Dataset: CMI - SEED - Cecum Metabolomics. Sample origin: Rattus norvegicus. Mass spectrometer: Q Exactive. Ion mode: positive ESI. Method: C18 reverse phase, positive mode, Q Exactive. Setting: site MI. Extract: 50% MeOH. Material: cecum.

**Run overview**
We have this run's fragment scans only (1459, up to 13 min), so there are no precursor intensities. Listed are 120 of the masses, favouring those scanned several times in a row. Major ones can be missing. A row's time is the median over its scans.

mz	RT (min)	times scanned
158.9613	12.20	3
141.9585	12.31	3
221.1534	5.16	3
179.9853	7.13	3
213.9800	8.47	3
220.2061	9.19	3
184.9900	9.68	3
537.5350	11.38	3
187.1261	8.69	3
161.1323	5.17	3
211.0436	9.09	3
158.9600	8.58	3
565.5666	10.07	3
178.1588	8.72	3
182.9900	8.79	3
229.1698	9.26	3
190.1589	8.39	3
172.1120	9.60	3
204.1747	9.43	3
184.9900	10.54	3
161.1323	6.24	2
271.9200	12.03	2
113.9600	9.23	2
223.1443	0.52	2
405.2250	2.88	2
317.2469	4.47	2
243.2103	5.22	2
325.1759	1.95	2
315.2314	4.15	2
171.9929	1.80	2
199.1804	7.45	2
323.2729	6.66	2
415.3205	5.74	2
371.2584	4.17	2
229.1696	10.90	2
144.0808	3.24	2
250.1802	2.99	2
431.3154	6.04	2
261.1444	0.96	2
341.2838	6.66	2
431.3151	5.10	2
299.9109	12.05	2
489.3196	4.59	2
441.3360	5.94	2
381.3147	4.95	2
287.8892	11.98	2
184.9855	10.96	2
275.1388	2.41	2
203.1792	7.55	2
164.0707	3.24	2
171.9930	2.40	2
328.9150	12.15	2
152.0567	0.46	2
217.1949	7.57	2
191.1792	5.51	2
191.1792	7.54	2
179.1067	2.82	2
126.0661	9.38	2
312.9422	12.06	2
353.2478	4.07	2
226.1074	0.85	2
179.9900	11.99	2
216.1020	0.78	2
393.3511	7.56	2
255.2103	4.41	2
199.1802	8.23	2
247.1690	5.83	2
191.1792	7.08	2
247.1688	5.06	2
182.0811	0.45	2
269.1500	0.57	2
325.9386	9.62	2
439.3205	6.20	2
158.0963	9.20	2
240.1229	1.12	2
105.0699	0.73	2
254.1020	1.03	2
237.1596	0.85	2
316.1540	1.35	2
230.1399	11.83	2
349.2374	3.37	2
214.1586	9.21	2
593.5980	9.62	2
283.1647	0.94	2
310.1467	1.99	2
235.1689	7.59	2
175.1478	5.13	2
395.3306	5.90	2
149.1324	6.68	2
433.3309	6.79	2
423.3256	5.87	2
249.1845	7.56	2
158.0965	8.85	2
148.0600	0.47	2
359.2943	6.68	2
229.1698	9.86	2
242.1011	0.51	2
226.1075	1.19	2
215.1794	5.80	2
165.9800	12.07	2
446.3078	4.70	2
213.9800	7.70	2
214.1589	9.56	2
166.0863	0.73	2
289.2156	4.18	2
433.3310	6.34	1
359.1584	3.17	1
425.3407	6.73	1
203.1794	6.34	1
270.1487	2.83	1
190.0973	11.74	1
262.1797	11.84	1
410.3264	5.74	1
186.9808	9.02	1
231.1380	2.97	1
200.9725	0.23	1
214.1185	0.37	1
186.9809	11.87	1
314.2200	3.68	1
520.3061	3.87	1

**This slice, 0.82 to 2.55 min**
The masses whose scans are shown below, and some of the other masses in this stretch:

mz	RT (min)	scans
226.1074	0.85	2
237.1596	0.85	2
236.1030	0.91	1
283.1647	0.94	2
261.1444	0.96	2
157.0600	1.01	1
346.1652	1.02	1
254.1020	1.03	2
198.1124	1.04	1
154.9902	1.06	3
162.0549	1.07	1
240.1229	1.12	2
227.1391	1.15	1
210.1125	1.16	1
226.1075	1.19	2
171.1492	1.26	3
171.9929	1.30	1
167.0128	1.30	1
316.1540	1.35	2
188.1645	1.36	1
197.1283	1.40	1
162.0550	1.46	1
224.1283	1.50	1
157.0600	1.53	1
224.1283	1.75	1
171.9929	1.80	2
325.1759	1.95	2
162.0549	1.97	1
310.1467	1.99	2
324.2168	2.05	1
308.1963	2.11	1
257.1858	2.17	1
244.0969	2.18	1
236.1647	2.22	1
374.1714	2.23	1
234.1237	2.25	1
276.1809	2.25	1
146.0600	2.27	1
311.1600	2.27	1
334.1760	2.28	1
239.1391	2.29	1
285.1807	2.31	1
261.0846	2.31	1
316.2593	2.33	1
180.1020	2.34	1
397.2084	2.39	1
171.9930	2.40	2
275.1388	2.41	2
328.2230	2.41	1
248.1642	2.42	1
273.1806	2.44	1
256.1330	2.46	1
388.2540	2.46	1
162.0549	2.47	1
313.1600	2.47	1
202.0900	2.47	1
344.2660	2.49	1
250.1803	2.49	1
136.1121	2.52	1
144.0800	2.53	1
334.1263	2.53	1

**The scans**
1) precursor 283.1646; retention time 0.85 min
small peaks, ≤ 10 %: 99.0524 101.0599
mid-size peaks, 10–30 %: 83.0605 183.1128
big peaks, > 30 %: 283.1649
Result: Tentative composition C14H23N2O4+. This ion alone may not settle the call. Confidence 0.75.
Assigned peaks:
- 83.0605 C4H7N2+
- 101.0599 C5H9O2+
- 183.1128 C9H15N2O2+
- 283.1649 precursor

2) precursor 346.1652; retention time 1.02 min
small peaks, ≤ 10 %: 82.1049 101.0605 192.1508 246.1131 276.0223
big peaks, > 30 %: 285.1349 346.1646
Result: Tentative composition C19H24NO5+. A better scan would help confirm this. Confidence 0.74.
Chance of each structure for C19H23NO5 [M+H]+:
- COC(=O)CCCOc1cc2c(cc1OC)C(=O)C1CCCC1C=N2, p=0.11
- not listed, p=0.89
Assigned peaks:
- 101.0605 C5H9O2+
- 192.1508 C13H20O+•
- 246.1131 C14H16NO3+
- 285.1349 C17H19NO3+•
- 346.1646 precursor

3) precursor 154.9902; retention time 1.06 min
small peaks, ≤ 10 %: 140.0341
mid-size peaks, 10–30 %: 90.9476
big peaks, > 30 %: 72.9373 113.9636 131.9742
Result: Reads as inorganic or metal-containing ion. Confidence 0.80.

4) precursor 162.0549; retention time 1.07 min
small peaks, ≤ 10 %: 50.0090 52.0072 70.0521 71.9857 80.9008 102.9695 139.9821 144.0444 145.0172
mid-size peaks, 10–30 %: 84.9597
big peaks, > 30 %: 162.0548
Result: Ion C9H8NO2+, likely [M+H]+ of C9H7NO2; structure open.

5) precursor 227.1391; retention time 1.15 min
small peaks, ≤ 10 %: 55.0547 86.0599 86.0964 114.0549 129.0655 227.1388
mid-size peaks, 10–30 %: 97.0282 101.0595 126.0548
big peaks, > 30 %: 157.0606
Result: [M+H]+ of C11H18N2O3; best candidate, uncertain: pentobarbital, CCCC(C)C1(CC)C(=O)NC(=O)NC1=O. Confidence 0.62.
Chance of each structure for C11H18N2O3 [M+H]+:
- pentobarbital, CCCC(C)C1(CC)C(=O)NC(=O)NC1=O, p=0.62
- Amobarbital, CCC1(CCC(C)C)C(=O)N=C(O)NC1=O, p=0.14
- 5-ethyl-5-pentan-3-yl-1,3-diazinane-2,4,6-trione, CCC(CC)C1(CC)C(=O)NC(=O)NC1=O, p=0.08
- not listed, p=0.16
Assigned peaks:
- 55.0547 C4H7+
- 86.0599 C4H8NO+
- 86.0964 C5H12N+
- 97.0282 C5H5O2+
- 101.0595 C5H9O2+
- 114.0549 C5H8NO2+
- 126.0548 C6H8NO2+
- 129.0655 C5H9N2O2+ (C6H10O lost)
- 157.0606 C6H9N2O3+ (C5H10 lost)
- 227.1388 precursor

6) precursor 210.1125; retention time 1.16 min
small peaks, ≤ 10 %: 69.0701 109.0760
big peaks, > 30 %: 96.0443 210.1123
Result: Ion C11H16NO3+, likely [M+H]+ of C11H15NO3; structure open. Confidence 0.89.
Assigned peaks:
- 69.0701 C5H9+
- 96.0443 C5H6NO+
- 210.1123 precursor

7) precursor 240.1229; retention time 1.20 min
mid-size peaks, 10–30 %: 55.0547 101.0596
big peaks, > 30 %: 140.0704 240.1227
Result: The ion is C12H18NO4+. Confidence 0.99.
Chance of each structure for C12H17NO4 [M+H]+:
- CCc1c(O)c(=O)ccn1CCCCC(=O)O (in silico), p=0.17
- not listed, p=0.83
Assigned peaks:
- 55.0547 C4H7+
- 101.0596 C5H9O2+
- 140.0704 C7H10NO2+
- 240.1227 precursor

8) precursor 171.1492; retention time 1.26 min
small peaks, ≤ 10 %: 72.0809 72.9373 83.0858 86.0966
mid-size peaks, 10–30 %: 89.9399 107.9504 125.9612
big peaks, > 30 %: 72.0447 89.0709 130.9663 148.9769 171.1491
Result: Tentative composition C9H19N2O+. Much of the strong signal is not assigned to this ion.

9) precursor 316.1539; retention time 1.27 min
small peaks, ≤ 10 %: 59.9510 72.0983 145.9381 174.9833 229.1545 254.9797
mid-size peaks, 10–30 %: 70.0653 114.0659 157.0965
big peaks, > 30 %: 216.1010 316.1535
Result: The ion is C18H22NO4+. A better scan would help confirm this.

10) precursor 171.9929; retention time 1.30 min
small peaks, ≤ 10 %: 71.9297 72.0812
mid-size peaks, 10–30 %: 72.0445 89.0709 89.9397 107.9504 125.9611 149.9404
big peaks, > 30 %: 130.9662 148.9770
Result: Reads as inorganic or metal-containing ion. Confidence 0.80.

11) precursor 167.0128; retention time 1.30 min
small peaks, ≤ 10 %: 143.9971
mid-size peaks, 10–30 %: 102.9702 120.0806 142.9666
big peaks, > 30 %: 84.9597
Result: Reads as calcium adduct ion (CaC5H7N2O2+). Confidence 0.86.

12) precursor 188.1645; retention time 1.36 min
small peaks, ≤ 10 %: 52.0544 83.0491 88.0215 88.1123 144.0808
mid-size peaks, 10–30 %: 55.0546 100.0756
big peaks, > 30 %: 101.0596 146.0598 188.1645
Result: Ion C10H22NO2+, likely [M+H]+ of C10H21NO2; structure open. Confidence 0.97.
Assigned peaks:
- 55.0546 C4H7+
- 83.0491 C5H7O+
- 88.1123 C5H14N+
- 100.0756 C5H10NO+ (C5H12O lost)
- 101.0596 C5H9O2+ (C5H13N lost)
- 188.1645 precursor

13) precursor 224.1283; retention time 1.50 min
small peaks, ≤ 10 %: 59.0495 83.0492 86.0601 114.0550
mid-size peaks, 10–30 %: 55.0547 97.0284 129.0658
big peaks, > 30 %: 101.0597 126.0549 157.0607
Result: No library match. Formula: undetermined. By mass alone: 126.0549 C6H8NO2+, 114.0550 C5H8NO2+, 101.0597 C5H9O2+, 97.0284 C5H5O2+, 83.0492 C5H7O+, 59.0495 C3H7O+, 55.0547 C4H7+.

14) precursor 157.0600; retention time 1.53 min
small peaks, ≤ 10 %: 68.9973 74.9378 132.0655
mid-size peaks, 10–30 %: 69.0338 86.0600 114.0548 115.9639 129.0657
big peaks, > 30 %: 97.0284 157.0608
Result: The ion is C6H9N2O3+. May be an in-source fragment. Confidence 1.00.
Assigned peaks:
- 68.9973 C3HO2+ (C3H8N2O lost)
- 69.0338 C4H5O+ (C2H4N2O2 lost)
- 86.0600 C4H8NO+ (C2HNO2 lost)
- 97.0284 C5H5O2+ (CH4N2O lost)
- 114.0548 C5H8NO2+ (HNCO lost)
- 129.0657 C5H9N2O2+ (CO lost)
- 157.0608 precursor

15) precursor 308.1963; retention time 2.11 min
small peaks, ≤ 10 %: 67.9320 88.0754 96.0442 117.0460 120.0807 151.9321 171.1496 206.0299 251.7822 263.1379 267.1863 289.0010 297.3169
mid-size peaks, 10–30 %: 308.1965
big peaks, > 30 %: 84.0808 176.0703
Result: The ion is C16H26N3O3+. Confidence 0.98.
Assigned peaks:
- 84.0808 C5H10N+
- 88.0754 C4H10NO+
- 96.0442 C5H6NO+
- 120.0807 C8H10N+
- 171.1496 C9H19N2O+
- 176.0703 C10H10NO2+
- 263.1379 C14H19N2O3+ (C2H7N lost)
- 308.1965 precursor

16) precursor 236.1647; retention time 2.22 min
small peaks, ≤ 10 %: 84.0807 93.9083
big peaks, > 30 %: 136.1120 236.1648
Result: Ion C14H22NO2+, likely [M+H]+ of C14H21NO2; structure open. Confidence 0.70.
Assigned peaks:
- 84.0807 C5H10N+
- 136.1120 C9H14N+
- 236.1648 precursor

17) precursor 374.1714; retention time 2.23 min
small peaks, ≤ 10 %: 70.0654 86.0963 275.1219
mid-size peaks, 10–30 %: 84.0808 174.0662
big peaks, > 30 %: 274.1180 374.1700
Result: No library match. Candidate ion formulas, none certain: C19H24N3O5+, score 0.41. By mass alone: 86.0963 C5H12N+, 84.0808 C5H10N+.

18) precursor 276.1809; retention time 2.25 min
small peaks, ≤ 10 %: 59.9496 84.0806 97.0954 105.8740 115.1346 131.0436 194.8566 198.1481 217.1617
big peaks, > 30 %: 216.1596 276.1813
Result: Ion C13H26NO5+, likely [M+H]+ of C13H25NO5; structure open. A better scan would help confirm this. Confidence 0.74.
Assigned peaks:
- 84.0806 C5H10N+
- 198.1481 C11H20NO2+ (C2H6O3 lost)
- 216.1596 C11H22NO3+ (C2H4O2 lost)
- 276.1813 precursor

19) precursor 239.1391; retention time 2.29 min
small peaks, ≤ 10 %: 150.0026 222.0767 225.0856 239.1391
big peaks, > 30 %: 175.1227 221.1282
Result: The ion is C12H19N2O3+. Confidence 0.99.
Assigned peaks:
- 175.1227 C11H15N2+ (CH2O2 + H2O lost)
- 221.1282 C12H17N2O2+ (H2O lost)
- 239.1391 precursor

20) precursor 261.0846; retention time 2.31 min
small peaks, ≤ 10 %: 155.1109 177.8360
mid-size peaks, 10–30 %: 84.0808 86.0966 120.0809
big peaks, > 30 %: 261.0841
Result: Tentative composition C11H14N2NaO4+. Confidence 0.52.
Chance of each structure for C11H14N2O4 [M+Na]+:
- Gly-Tyr, NCC(=O)NC(Cc1ccc(O)cc1)C(=O)O, p=0.27
- not listed, p=0.73
Assigned peaks:
- 84.0808 C5H10N+
- 86.0966 C5H12N+
- 120.0809 C8H10N+
- 261.0841 precursor

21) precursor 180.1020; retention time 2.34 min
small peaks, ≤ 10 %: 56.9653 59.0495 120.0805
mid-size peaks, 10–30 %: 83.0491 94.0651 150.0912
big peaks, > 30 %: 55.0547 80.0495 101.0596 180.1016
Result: The ion is C10H14NO2+. Confidence 1.00.
Chance of each structure for C10H14NO2 [M]+:
- carboxybutylpyridinium, O=C(O)CCCC[n+]1ccccc1, p=0.29
- not listed, p=0.71
Assigned peaks:
- 55.0547 C4H7+
- 59.0495 C3H7O+
- 80.0495 C5H6N+
- 83.0491 C5H7O+ (C5H7NO lost)
- 94.0651 C6H8N+ (C4H6O2 lost)
- 101.0596 C5H9O2+ (C5H5N lost)
- 120.0805 C8H10N+ (C2H4O2 lost)
- 150.0912 C9H12NO+ (CH2O lost)
- 180.1016 precursor

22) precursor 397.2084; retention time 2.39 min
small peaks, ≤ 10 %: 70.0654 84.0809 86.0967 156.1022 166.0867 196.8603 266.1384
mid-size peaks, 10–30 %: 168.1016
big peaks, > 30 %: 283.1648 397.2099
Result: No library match. Candidate ion formulas, none certain: C18H29N4O6+, score 0.15. By mass alone: 166.0867 C9H12NO2+, 156.1022 C8H14NO2+, 86.0967 C5H12N+, 84.0809 C5H10N+, 70.0654 C4H8N+.

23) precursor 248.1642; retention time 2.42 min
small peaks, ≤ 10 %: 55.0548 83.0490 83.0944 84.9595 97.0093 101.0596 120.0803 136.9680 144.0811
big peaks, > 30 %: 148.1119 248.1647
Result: The ion is C15H22NO2+. Confidence 1.00.
Assigned peaks:
- 55.0548 C4H7+
- 83.0490 C5H7O+
- 101.0596 C5H9O2+
- 120.0803 C8H10N+
- 144.0811 C10H10N+
- 148.1119 C10H14N+
- 248.1647 precursor

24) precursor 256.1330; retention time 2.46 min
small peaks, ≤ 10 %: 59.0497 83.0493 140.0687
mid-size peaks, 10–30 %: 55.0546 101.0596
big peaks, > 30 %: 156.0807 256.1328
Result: Ion C16H18NO2+, likely [M]+ of C16H18NO2; structure open. Confidence 0.95. Likely class: Pyridines and derivatives.
Chance of each structure for C16H18NO2 [M]+:
- O=C(O)CCCC[n+]1ccc(-c2ccccc2)cc1 (in silico), p=0.18
- O=C(O)CCCC[n+]1cccc(-c2ccccc2)c1 (in silico), p=0.03
- not listed, p=0.79
Assigned peaks:
- 55.0546 C4H7+
- 59.0497 C3H7O+
- 83.0493 C5H7O+
- 101.0596 C5H9O2+
- 156.0807 C11H10N+
- 256.1328 precursor

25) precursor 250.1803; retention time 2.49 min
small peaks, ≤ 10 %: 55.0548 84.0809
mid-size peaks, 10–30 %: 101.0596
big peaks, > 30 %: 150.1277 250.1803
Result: The ion is C15H24NO2+. Confidence 1.00.
Assigned peaks:
- 55.0548 C4H7+
- 84.0809 C5H10N+
- 101.0596 C5H9O2+
- 150.1277 C10H16N+
- 250.1803 precursor

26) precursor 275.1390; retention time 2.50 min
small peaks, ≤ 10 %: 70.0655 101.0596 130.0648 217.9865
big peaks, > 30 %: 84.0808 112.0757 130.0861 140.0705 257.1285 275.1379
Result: Ion C15H19N2O3+, likely [M+H]+ of C15H18N2O3; structure open. Confidence 0.96.
Chance of each structure for C15H18N2O3 [M+H]+:
- O=C(O)CCCCNCC(=O)c1c[nH]c2ccccc12 (in silico), p=0.10
- not listed, p=0.90
Assigned peaks:
- 70.0655 C4H8N+
- 84.0808 C5H10N+
- 101.0596 C5H9O2+
- 112.0757 C6H10NO+
- 130.0648 C9H8N+
- 130.0861 C6H12NO2+
- 140.0705 C7H10NO2+
- 257.1285 C15H17N2O2+ (H2O lost)
- 275.1379 precursor

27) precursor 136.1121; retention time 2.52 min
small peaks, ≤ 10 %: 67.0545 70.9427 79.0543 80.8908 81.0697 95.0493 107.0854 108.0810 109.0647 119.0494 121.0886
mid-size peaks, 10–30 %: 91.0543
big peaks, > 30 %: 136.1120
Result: The ion is C9H14N+. Confidence 1.00.
Assigned peaks:
- 67.0545 C5H7+ (C4H7N lost)
- 79.0543 C6H7+ (C3H7N lost)
- 81.0697 C6H9+ (C3H5N lost)
- 91.0543 C7H7+ (C2H7N lost)
- 107.0854 C8H11+ (CH3N lost)
- 108.0810 C7H10N+ (C2H4 lost)
- 121.0886 C8H11N+•
- 136.1120 precursor

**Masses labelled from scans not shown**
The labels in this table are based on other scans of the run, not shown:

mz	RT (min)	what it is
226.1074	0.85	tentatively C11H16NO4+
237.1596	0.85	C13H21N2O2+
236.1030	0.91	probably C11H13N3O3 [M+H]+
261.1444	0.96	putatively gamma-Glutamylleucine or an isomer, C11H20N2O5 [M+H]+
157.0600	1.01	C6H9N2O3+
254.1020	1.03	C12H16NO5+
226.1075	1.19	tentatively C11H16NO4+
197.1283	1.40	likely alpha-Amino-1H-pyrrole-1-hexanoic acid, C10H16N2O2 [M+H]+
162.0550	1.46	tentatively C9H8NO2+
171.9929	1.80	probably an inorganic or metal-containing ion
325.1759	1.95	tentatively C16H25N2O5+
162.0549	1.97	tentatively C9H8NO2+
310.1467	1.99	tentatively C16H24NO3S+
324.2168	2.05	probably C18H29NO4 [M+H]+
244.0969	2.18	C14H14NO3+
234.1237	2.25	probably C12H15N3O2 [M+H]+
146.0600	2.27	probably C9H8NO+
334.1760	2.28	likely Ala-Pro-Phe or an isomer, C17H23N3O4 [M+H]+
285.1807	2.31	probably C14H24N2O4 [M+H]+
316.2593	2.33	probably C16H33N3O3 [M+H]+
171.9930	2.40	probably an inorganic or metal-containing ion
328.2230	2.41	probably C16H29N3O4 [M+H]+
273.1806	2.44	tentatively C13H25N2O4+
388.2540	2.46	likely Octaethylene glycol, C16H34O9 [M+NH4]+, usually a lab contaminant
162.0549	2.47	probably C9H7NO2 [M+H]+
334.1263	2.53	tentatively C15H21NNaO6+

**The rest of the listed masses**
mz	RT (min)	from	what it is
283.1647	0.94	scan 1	tentatively C14H23N2O4+
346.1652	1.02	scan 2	tentatively C19H24NO5+
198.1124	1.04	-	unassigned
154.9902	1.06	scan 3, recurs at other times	probably an inorganic or metal-containing ion (perhaps background, or a peak's tail)
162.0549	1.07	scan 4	probably C9H7NO2 [M+H]+
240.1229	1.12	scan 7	C12H18NO4+
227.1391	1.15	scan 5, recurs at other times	tentatively pentobarbital, C11H18N2O3 [M+H]+ (perhaps background, or a peak's tail)
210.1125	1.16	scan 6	probably C11H15NO3 [M+H]+
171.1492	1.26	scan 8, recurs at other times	tentatively C9H19N2O+ (the spectrum may be mixed) (perhaps background, or a peak's tail)
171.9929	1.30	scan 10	probably an inorganic or metal-containing ion
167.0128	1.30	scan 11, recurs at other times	probably a calcium adduct ion (perhaps background, or a peak's tail)
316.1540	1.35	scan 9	probably C18H22NO4+
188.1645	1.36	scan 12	probably C10H21NO2 [M+H]+
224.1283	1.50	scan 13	unassigned
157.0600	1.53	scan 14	C6H9N2O3+
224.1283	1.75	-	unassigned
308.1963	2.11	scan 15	C16H26N3O3+
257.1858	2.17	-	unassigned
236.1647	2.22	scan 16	probably C14H21NO2 [M+H]+
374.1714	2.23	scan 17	unassigned
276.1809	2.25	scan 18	probably C13H25NO5 [M+H]+
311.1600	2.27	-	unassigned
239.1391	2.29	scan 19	C12H19N2O3+
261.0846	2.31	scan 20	tentatively C11H14N2NaO4+
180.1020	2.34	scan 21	C10H14NO2+
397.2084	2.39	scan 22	unassigned
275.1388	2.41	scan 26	probably C15H18N2O3 [M+H]+
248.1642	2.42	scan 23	C15H22NO2+
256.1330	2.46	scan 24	probably C16H18NO2 [M]+
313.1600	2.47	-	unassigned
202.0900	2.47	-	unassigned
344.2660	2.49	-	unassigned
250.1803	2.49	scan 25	C15H24NO2+
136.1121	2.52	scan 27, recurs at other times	C9H14N+ (perhaps background, or a peak's tail)
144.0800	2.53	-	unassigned